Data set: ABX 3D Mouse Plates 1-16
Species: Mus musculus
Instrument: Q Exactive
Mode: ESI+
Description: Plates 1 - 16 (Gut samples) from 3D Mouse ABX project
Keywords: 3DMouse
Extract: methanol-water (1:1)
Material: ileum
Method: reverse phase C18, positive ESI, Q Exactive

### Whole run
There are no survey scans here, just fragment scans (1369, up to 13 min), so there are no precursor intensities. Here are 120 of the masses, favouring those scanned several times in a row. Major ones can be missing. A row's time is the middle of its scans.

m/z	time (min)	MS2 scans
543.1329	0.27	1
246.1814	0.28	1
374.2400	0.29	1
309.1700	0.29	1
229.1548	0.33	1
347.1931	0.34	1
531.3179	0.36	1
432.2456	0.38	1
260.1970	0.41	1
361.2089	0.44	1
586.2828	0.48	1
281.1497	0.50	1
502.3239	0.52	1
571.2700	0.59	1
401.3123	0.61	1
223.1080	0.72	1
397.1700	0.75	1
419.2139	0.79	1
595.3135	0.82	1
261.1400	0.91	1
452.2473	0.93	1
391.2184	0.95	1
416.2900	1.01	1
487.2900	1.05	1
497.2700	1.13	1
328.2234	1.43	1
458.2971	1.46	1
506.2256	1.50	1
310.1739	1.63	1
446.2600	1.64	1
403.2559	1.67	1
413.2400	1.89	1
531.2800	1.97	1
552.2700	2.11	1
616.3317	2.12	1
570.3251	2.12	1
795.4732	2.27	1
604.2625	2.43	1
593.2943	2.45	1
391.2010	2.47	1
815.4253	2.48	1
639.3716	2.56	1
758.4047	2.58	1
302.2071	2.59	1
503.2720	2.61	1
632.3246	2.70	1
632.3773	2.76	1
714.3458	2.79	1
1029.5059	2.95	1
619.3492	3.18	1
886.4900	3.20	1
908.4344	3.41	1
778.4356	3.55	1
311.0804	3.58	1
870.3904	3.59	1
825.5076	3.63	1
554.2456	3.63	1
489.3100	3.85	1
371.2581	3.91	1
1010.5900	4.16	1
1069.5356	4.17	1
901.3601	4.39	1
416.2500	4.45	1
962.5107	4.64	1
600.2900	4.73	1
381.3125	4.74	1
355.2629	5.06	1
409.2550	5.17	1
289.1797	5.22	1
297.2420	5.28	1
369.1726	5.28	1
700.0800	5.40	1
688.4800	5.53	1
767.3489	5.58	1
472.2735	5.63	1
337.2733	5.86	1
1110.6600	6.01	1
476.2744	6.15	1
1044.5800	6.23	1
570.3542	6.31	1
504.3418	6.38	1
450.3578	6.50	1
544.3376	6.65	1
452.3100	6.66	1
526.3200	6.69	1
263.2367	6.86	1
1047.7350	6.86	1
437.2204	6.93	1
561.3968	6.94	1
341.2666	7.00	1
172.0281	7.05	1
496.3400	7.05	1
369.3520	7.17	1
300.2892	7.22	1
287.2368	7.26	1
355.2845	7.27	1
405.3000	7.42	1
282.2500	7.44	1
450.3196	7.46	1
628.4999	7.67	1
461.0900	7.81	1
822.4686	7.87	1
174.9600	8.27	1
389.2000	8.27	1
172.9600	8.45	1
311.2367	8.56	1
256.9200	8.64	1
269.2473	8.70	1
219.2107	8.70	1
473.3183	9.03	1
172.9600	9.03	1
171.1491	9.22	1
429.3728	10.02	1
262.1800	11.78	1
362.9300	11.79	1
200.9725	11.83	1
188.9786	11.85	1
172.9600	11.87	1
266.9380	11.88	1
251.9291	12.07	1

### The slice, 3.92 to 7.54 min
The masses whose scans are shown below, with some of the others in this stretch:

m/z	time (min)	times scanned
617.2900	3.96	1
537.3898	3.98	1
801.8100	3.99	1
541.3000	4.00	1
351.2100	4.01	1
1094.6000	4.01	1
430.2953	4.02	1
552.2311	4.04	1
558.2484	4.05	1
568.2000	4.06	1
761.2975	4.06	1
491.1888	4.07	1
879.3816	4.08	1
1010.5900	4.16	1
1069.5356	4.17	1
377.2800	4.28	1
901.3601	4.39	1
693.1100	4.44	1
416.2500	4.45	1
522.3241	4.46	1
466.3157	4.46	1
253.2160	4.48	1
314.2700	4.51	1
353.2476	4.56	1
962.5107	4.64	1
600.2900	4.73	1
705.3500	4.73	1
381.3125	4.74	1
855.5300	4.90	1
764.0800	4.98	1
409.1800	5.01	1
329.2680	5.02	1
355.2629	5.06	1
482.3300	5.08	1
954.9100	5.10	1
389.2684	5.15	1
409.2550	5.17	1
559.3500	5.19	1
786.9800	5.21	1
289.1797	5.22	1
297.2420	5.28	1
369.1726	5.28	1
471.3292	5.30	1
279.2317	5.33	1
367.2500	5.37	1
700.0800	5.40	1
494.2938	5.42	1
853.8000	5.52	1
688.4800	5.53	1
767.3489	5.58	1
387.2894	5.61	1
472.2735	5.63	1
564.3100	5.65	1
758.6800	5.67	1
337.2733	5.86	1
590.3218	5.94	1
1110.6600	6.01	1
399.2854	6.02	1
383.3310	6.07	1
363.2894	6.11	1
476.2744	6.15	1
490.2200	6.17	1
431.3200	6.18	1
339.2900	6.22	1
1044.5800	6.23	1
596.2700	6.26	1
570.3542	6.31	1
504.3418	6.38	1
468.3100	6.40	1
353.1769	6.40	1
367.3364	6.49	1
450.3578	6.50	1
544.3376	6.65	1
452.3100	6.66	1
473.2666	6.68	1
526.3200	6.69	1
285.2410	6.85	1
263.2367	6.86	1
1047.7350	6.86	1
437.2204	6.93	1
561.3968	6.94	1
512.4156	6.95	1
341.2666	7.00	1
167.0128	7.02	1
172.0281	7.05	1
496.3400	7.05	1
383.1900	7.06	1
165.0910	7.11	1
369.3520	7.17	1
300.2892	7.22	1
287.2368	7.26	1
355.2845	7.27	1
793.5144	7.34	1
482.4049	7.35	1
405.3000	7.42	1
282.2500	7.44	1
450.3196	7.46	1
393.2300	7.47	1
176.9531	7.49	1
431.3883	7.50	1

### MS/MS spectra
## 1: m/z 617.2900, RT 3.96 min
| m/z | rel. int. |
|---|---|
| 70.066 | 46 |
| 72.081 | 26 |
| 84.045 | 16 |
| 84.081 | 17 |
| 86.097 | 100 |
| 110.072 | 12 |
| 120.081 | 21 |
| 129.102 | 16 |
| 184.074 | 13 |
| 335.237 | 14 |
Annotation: Low-mass fragments fit 120.081 C8H10N+, 110.072 C5H8N3+, 86.097 C5H12N+, 84.081 C5H10N+, 84.045 C4H6NO+, 72.081 C4H10N+, 70.066 C4H8N+. Commonly read as 120.081 (phenylalanine immonium), 84.081 (lysine or pipecolate immonium), 84.045 (glutamate or glutamine fragment), though other structures fit.

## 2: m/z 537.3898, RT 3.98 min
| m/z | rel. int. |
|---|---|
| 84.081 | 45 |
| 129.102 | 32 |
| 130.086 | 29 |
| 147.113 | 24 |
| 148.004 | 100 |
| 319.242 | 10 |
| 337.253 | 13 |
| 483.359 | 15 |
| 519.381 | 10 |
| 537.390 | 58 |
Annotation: Likely Lys-CA, CC(CCC(=O)NC(CCCCN)C(=O)O)C1CCC2C3C(O)CC4CC(O)CCC4(C)C3CC(O)C12C or a close isomer (C30H52N2O6, [M+H]+). Class: Steroids and steroid derivatives.
Assigned peaks:
84.081 = C5H10N+
130.086 = C6H12NO2+
147.113 = C6H15N2O2+
483.359 = C30H47N2O3+ loss of 3 H2O
519.381 = C30H51N2O5+ loss of H2O
537.390 = C30H53N2O6+ (precursor)
Candidates for C30H52N2O6 [M+H]+, with the chance of each:
Lys-CA, CC(CCC(=O)NC(CCCCN)C(=O)O)C1CCC2C3C(O)CC4CC(O)CCC4(C)C3CC(O)C12C: 0.31
none of these: 0.69

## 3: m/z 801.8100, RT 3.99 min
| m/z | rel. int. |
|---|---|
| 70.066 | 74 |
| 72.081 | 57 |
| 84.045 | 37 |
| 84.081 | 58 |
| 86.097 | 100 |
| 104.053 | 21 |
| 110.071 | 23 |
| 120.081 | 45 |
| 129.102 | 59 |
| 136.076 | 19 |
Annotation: Low-mass fragments fit 136.076 C8H10NO+, 120.081 C8H10N+, 110.071 C5H8N3+, 86.097 C5H12N+, 84.081 C5H10N+, 84.045 C4H6NO+, 72.081 C4H10N+, 70.066 C4H8N+. Commonly read as 136.076 (tyrosine immonium), 120.081 (phenylalanine immonium), 110.071 (histidine immonium), though other structures fit.

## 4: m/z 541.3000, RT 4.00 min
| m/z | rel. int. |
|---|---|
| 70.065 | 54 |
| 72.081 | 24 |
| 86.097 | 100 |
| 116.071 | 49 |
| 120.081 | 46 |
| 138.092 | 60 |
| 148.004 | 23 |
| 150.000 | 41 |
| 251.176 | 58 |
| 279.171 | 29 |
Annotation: Ion formula probably C29H41N4O6+. This scan alone may not settle the call.
Assigned peaks:
70.065 = C4H8N+
72.081 = C4H10N+
86.097 = C5H12N+
116.071 = C5H10NO2+
120.081 = C8H10N+
138.092 = C8H12NO+
251.176 = C14H23N2O2+
279.171 = C15H23N2O3+

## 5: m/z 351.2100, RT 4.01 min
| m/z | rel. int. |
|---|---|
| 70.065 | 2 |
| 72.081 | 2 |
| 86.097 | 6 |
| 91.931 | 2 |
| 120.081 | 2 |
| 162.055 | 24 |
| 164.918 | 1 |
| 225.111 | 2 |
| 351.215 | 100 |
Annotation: Low-mass fragments fit 120.081 C8H10N+, 86.097 C5H12N+, 72.081 C4H10N+, 70.065 C4H8N+. Commonly read as 86.097 (leucine or isoleucine immonium), though other structures fit. Tentative formulas, best first: C19H31N2O2S+, score 0.22.

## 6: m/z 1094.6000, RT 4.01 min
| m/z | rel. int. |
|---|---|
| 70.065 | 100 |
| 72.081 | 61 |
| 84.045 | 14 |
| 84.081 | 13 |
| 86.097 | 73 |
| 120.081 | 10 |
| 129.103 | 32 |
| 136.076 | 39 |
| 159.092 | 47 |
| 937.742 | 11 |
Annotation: Ion formula probably C52H80N13O13+.
Assigned peaks:
70.065 = C4H8N+
72.081 = C4H10N+
84.045 = C4H6NO+
84.081 = C5H10N+
86.097 = C5H12N+
120.081 = C8H10N+
136.076 = C8H10NO+
159.092 = C10H11N2+

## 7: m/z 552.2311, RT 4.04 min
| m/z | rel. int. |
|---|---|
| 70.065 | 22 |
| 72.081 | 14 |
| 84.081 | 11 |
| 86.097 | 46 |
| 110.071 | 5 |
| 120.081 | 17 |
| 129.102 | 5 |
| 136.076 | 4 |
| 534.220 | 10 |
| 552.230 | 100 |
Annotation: Mass differences fit H2O to 534.220. Low-mass fragments fit 136.076 C8H10NO+, 120.081 C8H10N+, 110.071 C5H8N3+, 86.097 C5H12N+, 84.081 C5H10N+, 72.081 C4H10N+, 70.065 C4H8N+. Commonly read as 120.081 (phenylalanine immonium), 84.081 (lysine or pipecolate immonium), 70.065 (proline immonium), though other structures fit. Tentative formulas, best first: C27H35N3NaO8+, score 0.09.

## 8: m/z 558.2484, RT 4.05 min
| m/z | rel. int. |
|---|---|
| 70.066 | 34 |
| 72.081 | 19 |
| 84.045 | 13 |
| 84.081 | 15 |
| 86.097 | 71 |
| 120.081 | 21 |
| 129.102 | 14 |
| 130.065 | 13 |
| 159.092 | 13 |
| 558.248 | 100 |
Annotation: Low-mass fragments fit 159.092 C10H11N2+, 130.065 C9H8N+, 120.081 C8H10N+, 86.097 C5H12N+, 84.081 C5H10N+, 84.045 C4H6NO+, 72.081 C4H10N+, 70.066 C4H8N+. Commonly read as 159.092 (tryptophan immonium), 130.065 (indole methylene), 120.081 (phenylalanine immonium), though other structures fit.

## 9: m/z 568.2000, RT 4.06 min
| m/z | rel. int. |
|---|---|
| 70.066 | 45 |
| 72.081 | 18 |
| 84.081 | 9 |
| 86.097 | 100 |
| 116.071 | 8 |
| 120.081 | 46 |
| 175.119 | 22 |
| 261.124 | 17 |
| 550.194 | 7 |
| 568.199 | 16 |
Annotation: Low-mass fragments fit 120.081 C8H10N+, 116.071 C5H10NO2+, 86.097 C5H12N+, 84.081 C5H10N+, 72.081 C4H10N+, 70.066 C4H8N+. Commonly read as 120.081 (phenylalanine immonium), 86.097 (leucine or isoleucine immonium), 70.066 (proline immonium), though other structures fit.

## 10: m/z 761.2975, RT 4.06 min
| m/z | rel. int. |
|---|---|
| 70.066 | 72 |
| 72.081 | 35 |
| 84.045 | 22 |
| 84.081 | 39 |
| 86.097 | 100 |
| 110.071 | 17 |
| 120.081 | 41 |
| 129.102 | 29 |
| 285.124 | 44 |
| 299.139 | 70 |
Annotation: [M+H]+ of C39H44N4O12; a weak lead is C=CC1=C(C)C(=CC2=NC(Cc3[nH]c(C=C4NC(=O)C(C)=C4C=C)c(C)c3CCC(=O)OC3OC(C(=O)O)C(O)C(O)C3O)C(CCC(=O)O)=C2C)NC1=O or something close to it.
Assigned peaks:
70.066 = C4H8N+
72.081 = C4H10N+
84.045 = C4H6NO+
84.081 = C5H10N+
86.097 = C5H12N+
110.071 = C5H8N3+
120.081 = C8H10N+
285.124 = C16H17N2O3+
299.139 = C17H19N2O3+
Candidates for C39H44N4O12 [M+H]+, with the chance of each:
C=CC1=C(C)C(=CC2=NC(Cc3[nH]c(C=C4NC(=O)C(C)=C4C=C)c(C)c3CCC(=O)OC3OC(C(=O)O)C(O)C(O)C3O)C(CCC(=O)O)=C2C)NC1=O: 0.24
Bilirubin glucuronide, C=CC1=C(C)C(=Cc2[nH]c(Cc3[nH]c(C=C4NC(=O)C(C)=C4C=C)c(C)c3CCC(=O)O)c(CCC(=O)OC3OC(C(=O)O)C(O)C(O)C3O)c2C)NC1=O: 0.21
C=CC1=C(C)C(=Cc2[nH]c(Cc3[nH]c(C=C4NC(=O)C(C)=C4C=C)c(C)c3CCC(=O)OC3C(O)C(O)OC(C(=O)O)C3O)c(CCC(=O)O)c2C)NC1=O: 0.04
C=CC1=C(C)C(=Cc2[nH]c(Cc3[nH]c(C=C4NC(=O)C(C)=C4C=C)c(C)c3CCC(=O)O)c(CCC(=O)OC3C(O)C(O)OC(C(=O)O)C3O)c2C)NC1=O: 0.04
none of these: 0.47

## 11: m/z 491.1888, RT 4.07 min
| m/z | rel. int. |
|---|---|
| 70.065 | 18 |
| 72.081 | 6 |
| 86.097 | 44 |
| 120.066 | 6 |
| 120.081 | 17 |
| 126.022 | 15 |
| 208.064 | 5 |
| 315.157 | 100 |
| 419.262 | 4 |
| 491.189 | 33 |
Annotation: Mass differences fit C6H8O6 to 315.157. Low-mass fragments fit 120.081 C8H10N+, 120.066 C4H10NO3+, 86.097 C5H12N+, 72.081 C4H10N+, 70.065 C4H8N+. Commonly read as 120.081 (phenylalanine immonium), 86.097 (leucine or isoleucine immonium), 70.065 (proline immonium), though other structures fit.

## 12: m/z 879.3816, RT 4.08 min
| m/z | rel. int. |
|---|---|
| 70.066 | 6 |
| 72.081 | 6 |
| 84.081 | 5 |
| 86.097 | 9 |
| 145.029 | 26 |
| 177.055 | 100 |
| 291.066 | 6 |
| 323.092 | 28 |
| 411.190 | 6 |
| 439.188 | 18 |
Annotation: Low-mass fragments fit 86.097 C5H12N+, 72.081 C4H10N+, 70.066 C4H8N+.

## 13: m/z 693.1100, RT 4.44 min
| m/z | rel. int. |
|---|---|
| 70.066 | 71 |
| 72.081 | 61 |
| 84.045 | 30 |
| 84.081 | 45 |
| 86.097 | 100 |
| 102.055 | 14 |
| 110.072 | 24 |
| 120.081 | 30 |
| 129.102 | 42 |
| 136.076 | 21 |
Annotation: Low-mass fragments fit 136.076 C8H10NO+, 120.081 C8H10N+, 102.055 C4H8NO2+, 86.097 C5H12N+, 84.081 C5H10N+, 84.045 C4H6NO+, 72.081 C4H10N+, 70.066 C4H8N+. Commonly read as 136.076 (tyrosine immonium), 120.081 (phenylalanine immonium), 86.097 (leucine or isoleucine immonium), though other structures fit.

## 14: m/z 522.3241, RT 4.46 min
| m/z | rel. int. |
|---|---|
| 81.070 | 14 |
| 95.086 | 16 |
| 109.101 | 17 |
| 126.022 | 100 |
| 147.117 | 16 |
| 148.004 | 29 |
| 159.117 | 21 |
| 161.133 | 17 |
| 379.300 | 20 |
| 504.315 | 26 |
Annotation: Level 3: related to the [M+H-2H2O]+ ion of taurohyocholic acid, CC(CCC(=O)NCCS(=O)(=O)O)C1CCC2C3C(O)C(O)C4CC(O)CCC4(C)C3CCC12C, with +C3H6 (+42.0470 Da). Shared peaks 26, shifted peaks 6. That gives C29H48NO5S+. The link is tentative.
Assigned peaks:
81.070 = C6H9+
95.086 = C7H11+
109.101 = C8H13+
126.022 = C2H8NO3S+
147.117 = C11H15+
159.117 = C12H15+
161.133 = C12H17+
379.300 = C27H39O+
504.315 = C29H46NO4S+ loss of H2O

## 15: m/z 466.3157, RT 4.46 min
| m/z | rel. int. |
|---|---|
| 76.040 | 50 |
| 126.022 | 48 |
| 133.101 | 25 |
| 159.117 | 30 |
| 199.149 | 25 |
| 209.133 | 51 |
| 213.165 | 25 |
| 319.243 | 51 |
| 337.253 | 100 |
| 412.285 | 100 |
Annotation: [M+H]+ of glycocholic acid (C26H43NO6); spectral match. CC(CCC(=O)NCC(=O)O)C1CCC2C3C(O)CC4CC(O)CCC4(C)C3CC(O)C12C. Compound class: Lipids and lipid-like molecules / Steroids and steroid derivatives.
Assigned peaks:
76.040 = C2H6NO2+
133.101 = C10H13+
159.117 = C12H15+
199.149 = C15H19+
209.133 = C16H17+
213.165 = C16H21+
319.243 = C24H31+
337.253 = C24H33O+
412.285 = C26H38NO3+ loss of 3 H2O

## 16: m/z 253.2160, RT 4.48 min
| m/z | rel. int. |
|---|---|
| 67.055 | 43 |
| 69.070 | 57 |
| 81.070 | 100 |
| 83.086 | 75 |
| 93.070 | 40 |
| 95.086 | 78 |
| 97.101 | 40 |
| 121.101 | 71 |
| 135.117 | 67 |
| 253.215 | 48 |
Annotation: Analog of FA 18:2;O; mass difference -44.0262, -C2H4O. 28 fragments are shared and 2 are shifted. So [M+H]+ of C16H28O2. The link is tentative.
Assigned peaks:
67.055 = C5H7+
69.070 = C5H9+
81.070 = C6H9+
83.086 = C6H11+
93.070 = C7H9+
95.086 = C7H11+
97.101 = C7H13+
121.101 = C9H13+
135.117 = C10H15+
253.215 = C16H29O2+ (precursor)

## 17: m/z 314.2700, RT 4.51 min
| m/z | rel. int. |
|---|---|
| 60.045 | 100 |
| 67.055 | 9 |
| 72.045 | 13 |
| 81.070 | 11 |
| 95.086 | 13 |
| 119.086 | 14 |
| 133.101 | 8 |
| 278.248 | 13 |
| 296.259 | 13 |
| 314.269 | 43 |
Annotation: Composition C18H36NO3+; not identified further.
Assigned peaks:
60.045 = C2H6NO+
67.055 = C5H7+
72.045 = C3H6NO+
81.070 = C6H9+
95.086 = C7H11+
119.086 = C9H11+
133.101 = C10H13+
278.248 = C18H32NO+ loss of 2 H2O
296.259 = C18H34NO2+ loss of H2O
314.269 = C18H36NO3+ (precursor)
Candidates for C18H35NO3 [M+H]+, with the chance of each:
12-[5-hydroxy-6-(hydroxymethyl)piperidin-2-yl]dodecan-2-one, CC(=O)CCCCCCCCCCC1CCC(O)C(CO)N1: 0.06
Prosopinine, CCC(=O)CCCCCCCCCC1CCC(O)C(CO)N1: 0.05
12-[5-hydroxy-6-(hydroxymethyl)piperidin-2-yl]dodecan-6-one, CCCCCC(=O)CCCCCCC1CCC(O)C(CO)N1: 0.04
none of these: 0.85

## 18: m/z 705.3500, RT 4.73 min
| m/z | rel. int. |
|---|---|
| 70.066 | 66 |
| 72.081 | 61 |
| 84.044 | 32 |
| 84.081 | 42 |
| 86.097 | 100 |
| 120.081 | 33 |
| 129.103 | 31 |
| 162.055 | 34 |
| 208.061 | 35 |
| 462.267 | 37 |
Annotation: Low-mass fragments fit 120.081 C8H10N+, 86.097 C5H12N+, 84.081 C5H10N+, 84.044 C4H6NO+, 72.081 C4H10N+, 70.066 C4H8N+. Commonly read as 120.081 (phenylalanine immonium), 86.097 (leucine or isoleucine immonium), 84.081 (lysine or pipecolate immonium), though other structures fit.

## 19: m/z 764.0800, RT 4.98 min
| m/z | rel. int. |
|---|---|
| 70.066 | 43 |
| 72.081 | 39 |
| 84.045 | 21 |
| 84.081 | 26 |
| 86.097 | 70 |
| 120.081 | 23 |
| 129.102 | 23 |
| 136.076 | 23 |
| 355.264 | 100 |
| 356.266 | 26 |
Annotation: Low-mass fragments fit 136.076 C8H10NO+, 120.081 C8H10N+, 86.097 C5H12N+, 84.081 C5H10N+, 84.045 C4H6NO+, 72.081 C4H10N+, 70.066 C4H8N+. Commonly read as 136.076 (tyrosine immonium), 120.081 (phenylalanine immonium), 86.097 (leucine or isoleucine immonium), though other structures fit.

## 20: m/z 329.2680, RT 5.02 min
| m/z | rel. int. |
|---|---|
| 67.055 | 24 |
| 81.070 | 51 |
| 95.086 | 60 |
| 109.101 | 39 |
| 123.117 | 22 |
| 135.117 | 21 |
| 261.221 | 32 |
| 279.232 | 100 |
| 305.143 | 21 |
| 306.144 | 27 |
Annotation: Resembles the [M+H-H2O]+ spectrum of FA 18:1;O methyl ester (m/z 295.2632); the precursor differs by +H2O2. 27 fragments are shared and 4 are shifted. Ion formula C19H37O4+. The link is tentative.
Assigned peaks:
67.055 = C5H7+
81.070 = C6H9+
95.086 = C7H11+
109.101 = C8H13+
123.117 = C9H15+
135.117 = C10H15+
279.232 = C18H31O2+

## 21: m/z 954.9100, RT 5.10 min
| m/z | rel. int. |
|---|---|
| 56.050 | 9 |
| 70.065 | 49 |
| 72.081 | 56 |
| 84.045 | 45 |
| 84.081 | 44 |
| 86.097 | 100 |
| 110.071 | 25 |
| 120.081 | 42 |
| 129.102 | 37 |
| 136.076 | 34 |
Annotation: Low-mass fragments fit 136.076 C8H10NO+, 120.081 C8H10N+, 110.071 C5H8N3+, 86.097 C5H12N+, 84.081 C5H10N+, 84.045 C4H6NO+, 72.081 C4H10N+, 70.065 C4H8N+, 56.050 C3H6N+. Commonly read as 136.076 (tyrosine immonium), 120.081 (phenylalanine immonium), 110.071 (histidine immonium), though other structures fit.

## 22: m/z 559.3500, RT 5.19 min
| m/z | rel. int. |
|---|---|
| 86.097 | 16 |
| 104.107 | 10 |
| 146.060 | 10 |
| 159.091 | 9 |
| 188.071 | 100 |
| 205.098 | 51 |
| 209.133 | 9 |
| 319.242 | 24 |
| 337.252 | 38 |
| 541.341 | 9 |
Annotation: Composition C35H47N2O4+; not identified further.
Assigned peaks:
86.097 = C5H12N+
104.107 = C5H14NO+
146.060 = C9H8NO+
159.091 = C10H11N2+
188.071 = C11H10NO2+
205.098 = C11H13N2O2+
209.133 = C16H17+
319.242 = C24H31+
337.252 = C24H33O+
541.341 = C35H45N2O3+ loss of H2O

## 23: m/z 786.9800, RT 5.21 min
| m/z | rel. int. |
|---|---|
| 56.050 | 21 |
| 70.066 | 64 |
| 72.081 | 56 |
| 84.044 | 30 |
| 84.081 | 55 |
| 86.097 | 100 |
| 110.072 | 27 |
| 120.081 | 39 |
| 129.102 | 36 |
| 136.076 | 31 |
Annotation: Low-mass fragments fit 136.076 C8H10NO+, 120.081 C8H10N+, 110.072 C5H8N3+, 86.097 C5H12N+, 84.081 C5H10N+, 84.044 C4H6NO+, 72.081 C4H10N+, 70.066 C4H8N+, 56.050 C3H6N+. Commonly read as 136.076 (tyrosine immonium), 120.081 (phenylalanine immonium), 110.072 (histidine immonium), though other structures fit.

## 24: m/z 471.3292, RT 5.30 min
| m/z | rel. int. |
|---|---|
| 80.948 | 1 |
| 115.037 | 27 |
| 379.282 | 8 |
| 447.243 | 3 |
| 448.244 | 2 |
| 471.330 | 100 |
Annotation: Ion C24H48NaO7+, likely [M+Na]+ of C24H48O7; structure open.
Assigned peaks:
115.037 = C3H8NaO3+
379.282 = C21H40NaO4+ loss of C3H8O3
471.330 = C24H48NaO7+ (precursor)

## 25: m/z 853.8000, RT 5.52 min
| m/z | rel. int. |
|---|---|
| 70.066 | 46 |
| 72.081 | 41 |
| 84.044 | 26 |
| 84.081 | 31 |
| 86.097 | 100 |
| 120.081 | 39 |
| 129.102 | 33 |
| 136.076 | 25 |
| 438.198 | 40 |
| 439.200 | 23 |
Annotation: Low-mass fragments fit 136.076 C8H10NO+, 120.081 C8H10N+, 86.097 C5H12N+, 84.081 C5H10N+, 84.044 C4H6NO+, 72.081 C4H10N+, 70.066 C4H8N+. Commonly read as 136.076 (tyrosine immonium), 120.081 (phenylalanine immonium), 86.097 (leucine or isoleucine immonium), though other structures fit.

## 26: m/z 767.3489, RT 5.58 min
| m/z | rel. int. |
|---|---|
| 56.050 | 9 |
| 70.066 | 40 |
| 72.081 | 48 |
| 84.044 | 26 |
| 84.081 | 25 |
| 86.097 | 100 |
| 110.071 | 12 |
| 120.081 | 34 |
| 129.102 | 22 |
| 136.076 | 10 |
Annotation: Low-mass fragments fit 136.076 C8H10NO+, 120.081 C8H10N+, 110.071 C5H8N3+, 86.097 C5H12N+, 84.081 C5H10N+, 84.044 C4H6NO+, 72.081 C4H10N+, 70.066 C4H8N+, 56.050 C3H6N+. Commonly read as 120.081 (phenylalanine immonium), 86.097 (leucine or isoleucine immonium), 84.081 (lysine or pipecolate immonium), though other structures fit.

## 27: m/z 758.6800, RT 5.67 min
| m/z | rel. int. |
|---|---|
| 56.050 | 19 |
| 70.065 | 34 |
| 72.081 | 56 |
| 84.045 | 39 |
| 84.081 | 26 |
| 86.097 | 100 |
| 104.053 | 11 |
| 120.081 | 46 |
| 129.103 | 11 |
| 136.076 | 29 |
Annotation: Low-mass fragments fit 136.076 C8H10NO+, 120.081 C8H10N+, 86.097 C5H12N+, 84.081 C5H10N+, 84.045 C4H6NO+, 72.081 C4H10N+, 70.065 C4H8N+, 56.050 C3H6N+. Commonly read as 136.076 (tyrosine immonium), 120.081 (phenylalanine immonium), 86.097 (leucine or isoleucine immonium), though other structures fit.

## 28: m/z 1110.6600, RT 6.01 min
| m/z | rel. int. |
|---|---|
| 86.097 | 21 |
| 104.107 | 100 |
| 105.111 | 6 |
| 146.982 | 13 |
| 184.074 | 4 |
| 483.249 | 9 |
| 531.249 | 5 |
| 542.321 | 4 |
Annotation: Ion formula probably C56H100N2NaO14P2+. What was isolated is the M+1 isotope of that ion.

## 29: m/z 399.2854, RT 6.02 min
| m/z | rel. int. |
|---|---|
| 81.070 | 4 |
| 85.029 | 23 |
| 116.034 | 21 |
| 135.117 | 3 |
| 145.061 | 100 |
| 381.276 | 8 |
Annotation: Composition C21H39N2O5+; not identified further.
Assigned peaks:
81.070 = C6H9+
85.029 = C4H5O2+
116.034 = C4H6NO3+
145.061 = C5H9N2O3+
381.276 = C21H37N2O4+ loss of H2O

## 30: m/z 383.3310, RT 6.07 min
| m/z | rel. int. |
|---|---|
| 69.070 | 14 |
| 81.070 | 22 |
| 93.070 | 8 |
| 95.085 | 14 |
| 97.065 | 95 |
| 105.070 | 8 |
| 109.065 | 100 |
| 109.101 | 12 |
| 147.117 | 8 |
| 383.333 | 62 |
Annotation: Composition C27H43O+; not identified further. Class: Steroids and steroid derivatives.
Assigned peaks:
69.070 = C5H9+
81.070 = C6H9+
93.070 = C7H9+
95.085 = C7H11+
97.065 = C6H9O+
105.070 = C8H9+
109.065 = C7H9O+
109.101 = C8H13+
147.117 = C11H15+
383.333 = C27H43O+ (precursor)

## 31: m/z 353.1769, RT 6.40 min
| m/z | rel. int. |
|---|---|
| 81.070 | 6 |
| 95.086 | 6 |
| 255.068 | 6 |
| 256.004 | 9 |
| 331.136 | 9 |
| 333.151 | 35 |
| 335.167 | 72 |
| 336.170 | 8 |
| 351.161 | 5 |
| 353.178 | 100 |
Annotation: C20H22FN4O+ fits the precursor's mass; [M+H]+ of C20H21FN4O. Structure not assigned.
Assigned peaks:
81.070 = C6H9+
95.086 = C7H11+
255.068 = C13H8FN4O+ loss of C7H14
335.167 = C20H20FN4+ loss of H2O
353.178 = C20H22FN4O+ (precursor)

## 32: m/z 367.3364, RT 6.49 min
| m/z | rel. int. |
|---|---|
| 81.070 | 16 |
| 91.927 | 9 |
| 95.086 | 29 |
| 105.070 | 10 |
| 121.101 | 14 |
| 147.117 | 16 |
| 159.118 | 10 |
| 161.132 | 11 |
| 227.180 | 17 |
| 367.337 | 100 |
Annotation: Composition C27H43+; not identified further.
Assigned peaks:
81.070 = C6H9+
95.086 = C7H11+
105.070 = C8H9+
121.101 = C9H13+
147.117 = C11H15+
159.118 = C12H15+
161.132 = C12H17+
227.180 = C17H23+
367.337 = C27H43+ (precursor)
Candidates for C27H46O2 [M+H-2H2O]+, with the chance of each:
7alpha-hydroxy-5beta-cholestan-3-one, CC(C)CCCC(C)C1CCC2C3C(O)CC4CC(=O)CCC4(C)C3CCC12C: 0.07
22R-hydroxycholesterol (LMST01010086), CC(C)CCC(O)C(C)C1CCC2C3CC=C4CC(O)CCC4(C)C3CCC12C: 0.05
20S-Hydroxycholesterol, CC(C)CCCC(C)(O)C1CCC2C3CC=C4CC(O)CCC4(C)C3CCC21C: 0.04
5Alpha-Cholestan-3Beta-Ol-6-One, CC(C)CCCC(C)C1CCC2C3CC(=O)C4CC(O)CCC4(C)C3CCC12C: 0.03
none of these: 0.81

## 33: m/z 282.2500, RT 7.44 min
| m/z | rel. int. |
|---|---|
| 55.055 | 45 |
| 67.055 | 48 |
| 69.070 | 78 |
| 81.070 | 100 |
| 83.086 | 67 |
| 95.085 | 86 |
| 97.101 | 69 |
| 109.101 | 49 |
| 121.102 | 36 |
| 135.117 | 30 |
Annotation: Low-mass fragments fit 81.070 C6H9+, 69.070 C5H9+, 67.055 C5H7+, 55.055 C4H7+.

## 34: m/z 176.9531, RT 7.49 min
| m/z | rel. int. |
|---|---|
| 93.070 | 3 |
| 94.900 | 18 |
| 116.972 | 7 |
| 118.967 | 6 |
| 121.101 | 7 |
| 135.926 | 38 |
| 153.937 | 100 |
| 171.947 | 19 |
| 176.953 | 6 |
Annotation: Likely inorganic or metal-containing ion.

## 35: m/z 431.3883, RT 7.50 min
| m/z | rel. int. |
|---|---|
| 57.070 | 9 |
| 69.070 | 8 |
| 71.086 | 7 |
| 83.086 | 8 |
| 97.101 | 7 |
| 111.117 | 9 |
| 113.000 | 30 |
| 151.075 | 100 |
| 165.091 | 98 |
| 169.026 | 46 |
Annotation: Composition C29H51O2+; not identified further. Class: Prenol lipids.
Assigned peaks:
57.070 = C4H9+
69.070 = C5H9+
71.086 = C5H11+
83.086 = C6H11+
97.101 = C7H13+
111.117 = C8H15+
151.075 = C9H11O2+
165.091 = C10H13O2+
Candidates for C29H50O2 [M+H]+, with the chance of each:
alpha-Tocopherol, Cc1c(C)c2c(c(C)c1O)CCC(C)(CCCC(C)CCCC(C)CCCC(C)C)O2: 0.08
CCc1c(O)cc(C)c2c1CCC(C)(CCCC(C)CCCC(C)CCCC(C)C)O2: 0.04
CC1=C(C)C(=O)C(CCC(C)(C)CCCC(C)CCCC(C)CCCC(C)C)=CC1=O (in silico): 0.03
none of these: 0.85

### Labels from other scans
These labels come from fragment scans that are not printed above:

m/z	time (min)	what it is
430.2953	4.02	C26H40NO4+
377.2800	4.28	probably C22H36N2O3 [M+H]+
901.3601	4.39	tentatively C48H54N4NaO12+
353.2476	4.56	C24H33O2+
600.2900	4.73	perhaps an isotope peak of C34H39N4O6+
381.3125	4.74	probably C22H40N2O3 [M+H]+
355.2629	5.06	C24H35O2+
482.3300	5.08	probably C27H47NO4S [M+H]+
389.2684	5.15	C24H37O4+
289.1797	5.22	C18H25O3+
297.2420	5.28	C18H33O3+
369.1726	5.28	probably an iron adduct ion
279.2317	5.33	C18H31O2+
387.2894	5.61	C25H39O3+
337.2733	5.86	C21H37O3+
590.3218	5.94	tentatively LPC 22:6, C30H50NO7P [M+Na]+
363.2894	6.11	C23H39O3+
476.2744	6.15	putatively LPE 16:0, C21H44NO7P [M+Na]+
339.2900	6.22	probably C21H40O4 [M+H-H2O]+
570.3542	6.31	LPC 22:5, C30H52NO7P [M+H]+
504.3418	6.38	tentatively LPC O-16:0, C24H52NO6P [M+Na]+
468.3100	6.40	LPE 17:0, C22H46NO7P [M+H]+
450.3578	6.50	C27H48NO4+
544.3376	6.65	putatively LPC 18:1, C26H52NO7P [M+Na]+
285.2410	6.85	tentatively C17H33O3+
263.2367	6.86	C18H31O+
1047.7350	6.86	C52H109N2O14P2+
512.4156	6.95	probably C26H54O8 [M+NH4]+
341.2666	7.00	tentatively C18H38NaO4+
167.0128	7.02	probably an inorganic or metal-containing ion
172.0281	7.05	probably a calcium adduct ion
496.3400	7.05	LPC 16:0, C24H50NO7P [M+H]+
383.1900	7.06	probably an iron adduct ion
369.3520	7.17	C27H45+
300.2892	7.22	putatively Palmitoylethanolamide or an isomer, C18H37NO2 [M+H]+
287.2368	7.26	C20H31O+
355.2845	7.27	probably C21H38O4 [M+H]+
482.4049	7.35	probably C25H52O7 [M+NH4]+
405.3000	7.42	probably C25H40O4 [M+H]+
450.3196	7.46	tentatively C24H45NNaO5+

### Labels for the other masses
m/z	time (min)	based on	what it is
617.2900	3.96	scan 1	unlabelled
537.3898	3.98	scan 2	likely Lys-CA or an isomer, C30H52N2O6 [M+H]+
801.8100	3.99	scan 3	unlabelled
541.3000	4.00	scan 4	tentatively C29H41N4O6+
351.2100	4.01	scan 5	unlabelled
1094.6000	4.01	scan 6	tentatively C52H80N13O13+
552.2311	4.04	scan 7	unlabelled
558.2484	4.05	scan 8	unlabelled
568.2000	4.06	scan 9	unlabelled
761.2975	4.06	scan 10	tentatively C=CC1=C(C)C(=CC2=NC(Cc3[nH]c(C=C4NC(=O)C(C)=C4C=C)c(C)c3CCC(=O)OC3OC(C(=O)O)C(O)C(O)C3O)C(CCC(=O)O)=C2C)NC1=O or an isomer, C39H44N4O12 [M+H]+
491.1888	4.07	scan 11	unlabelled
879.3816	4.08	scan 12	unlabelled
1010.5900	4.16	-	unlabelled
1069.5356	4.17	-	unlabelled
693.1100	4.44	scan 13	unlabelled
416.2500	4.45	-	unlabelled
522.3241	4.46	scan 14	C29H48NO5S+
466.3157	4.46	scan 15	putatively glycocholic acid, C26H43NO6 [M+H]+
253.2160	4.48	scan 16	probably C16H28O2 [M+H]+
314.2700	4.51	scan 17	C18H36NO3+
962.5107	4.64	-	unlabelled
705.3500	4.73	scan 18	unlabelled
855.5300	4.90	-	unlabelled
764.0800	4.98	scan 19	unlabelled
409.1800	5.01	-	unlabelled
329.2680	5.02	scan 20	C19H37O4+
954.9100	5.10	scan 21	unlabelled
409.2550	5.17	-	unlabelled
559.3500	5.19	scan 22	C35H47N2O4+
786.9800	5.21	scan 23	unlabelled
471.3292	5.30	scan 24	probably C24H48O7 [M+Na]+
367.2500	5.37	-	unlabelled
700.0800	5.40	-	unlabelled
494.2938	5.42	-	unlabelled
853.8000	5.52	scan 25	unlabelled
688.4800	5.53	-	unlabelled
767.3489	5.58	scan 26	unlabelled
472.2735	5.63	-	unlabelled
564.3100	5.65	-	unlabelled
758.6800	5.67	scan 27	unlabelled
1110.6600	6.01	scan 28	perhaps an isotope peak of C56H100N2NaO14P2+
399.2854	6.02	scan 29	C21H39N2O5+
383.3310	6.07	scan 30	C27H43O+
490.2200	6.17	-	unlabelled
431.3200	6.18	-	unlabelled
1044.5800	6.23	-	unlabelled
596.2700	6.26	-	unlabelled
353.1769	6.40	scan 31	probably C20H21FN4O [M+H]+
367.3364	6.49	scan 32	C27H43+
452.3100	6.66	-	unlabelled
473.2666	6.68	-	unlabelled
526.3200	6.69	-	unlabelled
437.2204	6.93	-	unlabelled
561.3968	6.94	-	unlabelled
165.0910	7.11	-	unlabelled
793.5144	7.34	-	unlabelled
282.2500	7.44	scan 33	unlabelled
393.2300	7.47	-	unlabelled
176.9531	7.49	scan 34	probably an inorganic or metal-containing ion
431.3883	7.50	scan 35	C29H51O2+